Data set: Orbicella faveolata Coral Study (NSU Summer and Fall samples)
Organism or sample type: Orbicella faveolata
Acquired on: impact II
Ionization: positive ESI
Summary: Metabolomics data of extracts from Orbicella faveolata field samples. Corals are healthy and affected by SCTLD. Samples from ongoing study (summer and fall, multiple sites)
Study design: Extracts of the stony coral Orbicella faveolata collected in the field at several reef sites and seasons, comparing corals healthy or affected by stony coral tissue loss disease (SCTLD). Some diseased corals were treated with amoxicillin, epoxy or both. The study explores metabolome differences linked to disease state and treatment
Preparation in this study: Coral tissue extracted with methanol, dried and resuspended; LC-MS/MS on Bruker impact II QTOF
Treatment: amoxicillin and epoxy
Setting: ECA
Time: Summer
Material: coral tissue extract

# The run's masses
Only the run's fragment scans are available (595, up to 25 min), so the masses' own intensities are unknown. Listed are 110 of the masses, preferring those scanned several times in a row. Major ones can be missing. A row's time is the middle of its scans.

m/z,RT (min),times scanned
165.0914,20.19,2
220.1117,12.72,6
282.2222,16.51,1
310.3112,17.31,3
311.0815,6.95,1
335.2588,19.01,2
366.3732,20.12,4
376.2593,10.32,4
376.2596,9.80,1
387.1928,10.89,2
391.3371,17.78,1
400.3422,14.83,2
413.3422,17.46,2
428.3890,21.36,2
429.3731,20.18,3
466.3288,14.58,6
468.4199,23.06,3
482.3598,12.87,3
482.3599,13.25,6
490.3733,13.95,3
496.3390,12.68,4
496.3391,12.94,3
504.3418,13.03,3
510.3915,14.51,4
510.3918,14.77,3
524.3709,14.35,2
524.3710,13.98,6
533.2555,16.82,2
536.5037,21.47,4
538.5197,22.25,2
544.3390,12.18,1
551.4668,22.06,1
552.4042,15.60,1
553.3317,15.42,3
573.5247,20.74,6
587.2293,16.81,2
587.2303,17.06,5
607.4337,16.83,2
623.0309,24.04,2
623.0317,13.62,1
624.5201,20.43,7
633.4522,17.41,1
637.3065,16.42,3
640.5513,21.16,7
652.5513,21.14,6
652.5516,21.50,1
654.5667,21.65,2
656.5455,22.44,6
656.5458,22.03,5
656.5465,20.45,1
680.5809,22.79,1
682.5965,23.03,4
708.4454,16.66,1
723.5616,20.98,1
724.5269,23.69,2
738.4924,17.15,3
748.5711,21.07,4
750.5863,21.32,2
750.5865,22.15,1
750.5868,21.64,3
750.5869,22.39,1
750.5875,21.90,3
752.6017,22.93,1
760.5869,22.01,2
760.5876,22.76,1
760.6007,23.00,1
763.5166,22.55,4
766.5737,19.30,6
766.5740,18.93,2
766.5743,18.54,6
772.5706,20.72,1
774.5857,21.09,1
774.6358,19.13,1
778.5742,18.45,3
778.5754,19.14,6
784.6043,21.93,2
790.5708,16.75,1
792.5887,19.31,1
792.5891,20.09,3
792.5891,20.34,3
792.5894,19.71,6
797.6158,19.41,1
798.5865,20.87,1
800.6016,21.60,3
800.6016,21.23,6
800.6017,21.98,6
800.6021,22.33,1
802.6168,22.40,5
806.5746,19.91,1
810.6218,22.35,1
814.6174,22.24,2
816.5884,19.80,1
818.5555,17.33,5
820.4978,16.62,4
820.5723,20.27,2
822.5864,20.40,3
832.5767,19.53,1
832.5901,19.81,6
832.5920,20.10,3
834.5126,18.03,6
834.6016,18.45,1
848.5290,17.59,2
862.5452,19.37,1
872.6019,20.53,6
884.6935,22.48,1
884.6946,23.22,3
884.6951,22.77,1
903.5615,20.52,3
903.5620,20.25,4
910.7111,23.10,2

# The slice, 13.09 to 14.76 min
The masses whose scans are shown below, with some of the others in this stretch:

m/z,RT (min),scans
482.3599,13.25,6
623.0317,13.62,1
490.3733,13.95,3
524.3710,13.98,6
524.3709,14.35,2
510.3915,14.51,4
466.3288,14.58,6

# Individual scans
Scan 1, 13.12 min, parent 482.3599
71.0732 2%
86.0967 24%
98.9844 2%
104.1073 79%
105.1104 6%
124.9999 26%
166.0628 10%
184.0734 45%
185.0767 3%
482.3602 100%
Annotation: [M+H]+ of LPC O-16:0, C24H52NO6P; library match, given at the level the spectrum supports. Belongs to ether lysophosphatidylcholine.
Fragment ions: 86.0967 C5H12N+; 98.9844 H4O4P+; 104.1073 C5H14NO+; 124.9999 C2H6O4P+; 166.0628 C5H13NO3P+; 482.3602 precursor

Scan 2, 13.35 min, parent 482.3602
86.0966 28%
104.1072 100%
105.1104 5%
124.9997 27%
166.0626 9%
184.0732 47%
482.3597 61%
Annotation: LPC O-16:0, C24H52NO6P, [M+H]+ (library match). Compound class: ether lysophosphatidylcholine.
Fragment ions: 86.0966 C5H12N+; 104.1072 C5H14NO+; 124.9997 C2H6O4P+; 166.0626 C5H13NO3P+; 482.3597 precursor

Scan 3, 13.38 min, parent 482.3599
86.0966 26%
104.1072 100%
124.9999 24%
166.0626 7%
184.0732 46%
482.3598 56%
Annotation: LPC O-16:0, C24H52NO6P, [M+H]+ (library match). Branching and the place of the chain on the backbone are not determined. Belongs to ether lysophosphatidylcholine.
Fragment ions: 86.0966 C5H12N+; 104.1072 C5H14NO+; 124.9999 C2H6O4P+; 166.0626 C5H13NO3P+; 482.3598 precursor

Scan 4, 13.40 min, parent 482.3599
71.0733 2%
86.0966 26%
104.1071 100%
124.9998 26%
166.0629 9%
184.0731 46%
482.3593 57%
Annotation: LPC O-16:0, C24H52NO6P, [M+H]+ (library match). The spectrum gives chain length, not branching or attachment site. Compound class: ether lysophosphatidylcholine.
Fragment ions: 86.0966 C5H12N+; 104.1071 C5H14NO+; 124.9998 C2H6O4P+; 166.0629 C5H13NO3P+; 482.3593 precursor

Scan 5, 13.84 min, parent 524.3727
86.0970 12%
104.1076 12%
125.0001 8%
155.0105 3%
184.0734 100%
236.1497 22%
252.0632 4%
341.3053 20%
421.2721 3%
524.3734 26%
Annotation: Lipid: LPC 18:0 (C26H54NO7P, [M+H]+).
Fragment ions: 86.0970 C5H12N+; 104.1076 C5H14NO+; 125.0001 C2H6O4P+; 341.3053 C21H41O3+; 524.3734 precursor

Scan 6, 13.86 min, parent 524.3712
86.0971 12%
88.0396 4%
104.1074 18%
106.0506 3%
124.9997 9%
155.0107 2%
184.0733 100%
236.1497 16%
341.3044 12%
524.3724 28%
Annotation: LPC 18:0, C26H54NO7P, [M+H]+; lysophosphatidylcholine by its class-specific fragments.
Fragment ions: 86.0971 C5H12N+; 88.0396 C3H6NO2+; 104.1074 C5H14NO+; 124.9997 C2H6O4P+; 341.3044 C21H41O3+; 524.3724 precursor

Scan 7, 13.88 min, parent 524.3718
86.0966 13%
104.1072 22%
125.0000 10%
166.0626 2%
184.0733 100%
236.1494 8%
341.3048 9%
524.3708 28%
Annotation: Lipid: LPC 18:0 (C26H54NO7P, [M+H]+). The spectrum gives chain length, not branching or attachment site.
Fragment ions: 86.0966 C5H12N+; 104.1072 C5H14NO+; 125.0000 C2H6O4P+; 341.3048 C21H41O3+; 524.3708 precursor

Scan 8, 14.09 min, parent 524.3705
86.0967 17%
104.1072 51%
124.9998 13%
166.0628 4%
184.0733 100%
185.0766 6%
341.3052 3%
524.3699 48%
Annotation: lysophosphatidylcholine; LPC 18:0; C26H54NO7P; [M+H]+.
Fragment ions: 86.0967 C5H12N+; 104.1072 C5H14NO+; 124.9998 C2H6O4P+; 166.0628 C5H13NO3P+; 524.3699 precursor

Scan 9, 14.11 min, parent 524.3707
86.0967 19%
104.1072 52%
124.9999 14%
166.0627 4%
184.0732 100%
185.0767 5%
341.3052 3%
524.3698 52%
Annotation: LPC 18:0, C26H54NO7P, [M+H]+; lysophosphatidylcholine by its class-specific fragments.
Fragment ions: 86.0967 C5H12N+; 104.1072 C5H14NO+; 124.9999 C2H6O4P+; 166.0627 C5H13NO3P+; 524.3698 precursor

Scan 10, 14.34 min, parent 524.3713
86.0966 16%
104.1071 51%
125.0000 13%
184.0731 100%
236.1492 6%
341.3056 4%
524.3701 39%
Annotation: Lipid: LPC 18:0 (C26H54NO7P, [M+H]+).
Fragment ions: 86.0966 C5H12N+; 104.1071 C5H14NO+; 125.0000 C2H6O4P+; 524.3701 precursor

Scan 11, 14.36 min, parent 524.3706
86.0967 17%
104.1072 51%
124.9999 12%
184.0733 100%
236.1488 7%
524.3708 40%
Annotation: [M+H]+ of LPC 18:0, C26H54NO7P (rule-based lipid annotation). The spectrum gives chain length, not branching or attachment site.
Fragment ions: 86.0967 C5H12N+; 104.1072 C5H14NO+; 124.9999 C2H6O4P+; 524.3708 precursor

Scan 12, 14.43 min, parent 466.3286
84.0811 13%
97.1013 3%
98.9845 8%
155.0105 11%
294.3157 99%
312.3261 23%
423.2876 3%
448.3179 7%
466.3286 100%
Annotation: C23H49NO6P+; most likely C23H48NO6P as [M+H]+. No structure assigned. Class: Glycerophospholipids.
Fragment ions: 84.0811 C5H10N+; 98.9845 H4O4P+; 155.0105 C3H8O5P+; 294.3157 C20H40N+; 312.3261 C20H42NO+; 448.3179 C23H47NO5P+ (loss of H2O); 466.3286 precursor

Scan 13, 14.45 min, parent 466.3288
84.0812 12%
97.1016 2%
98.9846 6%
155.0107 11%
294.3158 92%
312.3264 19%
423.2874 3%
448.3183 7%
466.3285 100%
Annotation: C23H49NO6P+; most likely C23H48NO6P as [M+H]+. No structure assigned. Class: Glycerophospholipids.
Fragment ions: 84.0812 C5H10N+; 98.9846 H4O4P+; 155.0107 C3H8O5P+; 294.3158 C20H40N+; 312.3264 C20H42NO+; 448.3183 C23H47NO5P+ (loss of H2O); 466.3285 precursor

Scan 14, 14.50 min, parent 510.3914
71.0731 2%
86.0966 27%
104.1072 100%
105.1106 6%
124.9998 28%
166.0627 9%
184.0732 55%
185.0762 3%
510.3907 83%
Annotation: Lipid LPC O-18:0 (C26H56NO6P, [M+H]+), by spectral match. Branching and the place of the chain on the backbone are not determined. Belongs to ether lysophosphatidylcholine.
Fragment ions: 86.0966 C5H12N+; 104.1072 C5H14NO+; 124.9998 C2H6O4P+; 166.0627 C5H13NO3P+; 510.3907 precursor

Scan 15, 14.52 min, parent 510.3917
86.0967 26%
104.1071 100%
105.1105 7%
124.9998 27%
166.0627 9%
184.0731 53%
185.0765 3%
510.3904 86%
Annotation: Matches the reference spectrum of LPC O-18:0: C26H56NO6P, ion [M+H]+. Compound class: ether lysophosphatidylcholine.
Fragment ions: 86.0967 C5H12N+; 104.1071 C5H14NO+; 124.9998 C2H6O4P+; 166.0627 C5H13NO3P+; 510.3904 precursor

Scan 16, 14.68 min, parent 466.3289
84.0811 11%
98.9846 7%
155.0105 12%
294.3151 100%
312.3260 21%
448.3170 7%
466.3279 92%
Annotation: C23H49NO6P+; most likely C23H48NO6P as [M+H]+. No structure assigned. Class: Glycerophospholipids.
Fragment ions: 84.0811 C5H10N+; 98.9846 H4O4P+; 155.0105 C3H8O5P+; 294.3151 C20H40N+; 312.3260 C20H42NO+; 448.3170 C23H47NO5P+ (loss of H2O); 466.3279 precursor

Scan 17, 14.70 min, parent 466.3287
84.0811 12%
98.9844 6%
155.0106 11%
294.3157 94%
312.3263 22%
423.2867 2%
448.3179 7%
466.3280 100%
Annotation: C23H49NO6P+; most likely C23H48NO6P as [M+H]+. No structure assigned. Class: Glycerophospholipids.
Fragment ions: 84.0811 C5H10N+; 98.9844 H4O4P+; 155.0106 C3H8O5P+; 294.3157 C20H40N+; 312.3263 C20H42NO+; 448.3179 C23H47NO5P+ (loss of H2O); 466.3280 precursor

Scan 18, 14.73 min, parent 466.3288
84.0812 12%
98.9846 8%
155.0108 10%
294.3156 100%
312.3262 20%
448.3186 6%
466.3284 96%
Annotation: C23H49NO6P+; most likely C23H48NO6P as [M+H]+. No structure assigned. Class: Glycerophospholipids.
Fragment ions: 84.0812 C5H10N+; 98.9846 H4O4P+; 155.0108 C3H8O5P+; 294.3156 C20H40N+; 312.3262 C20H42NO+; 448.3186 C23H47NO5P+ (loss of H2O); 466.3284 precursor

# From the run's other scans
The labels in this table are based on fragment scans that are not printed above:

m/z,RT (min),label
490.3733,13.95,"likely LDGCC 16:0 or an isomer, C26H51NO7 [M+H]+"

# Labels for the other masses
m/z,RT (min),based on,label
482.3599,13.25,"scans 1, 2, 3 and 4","putatively LPC O-16:0, C24H52NO6P [M+H]+"
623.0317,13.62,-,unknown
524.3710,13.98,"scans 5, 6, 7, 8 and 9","LPC 18:0, C26H54NO7P [M+H]+"
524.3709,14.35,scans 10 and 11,"LPC 18:0, C26H54NO7P [M+H]+"
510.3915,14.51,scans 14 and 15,"putatively LPC O-18:0, C26H56NO6P [M+H]+"
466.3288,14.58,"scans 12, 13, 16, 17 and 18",probably C23H48NO6P [M+H]+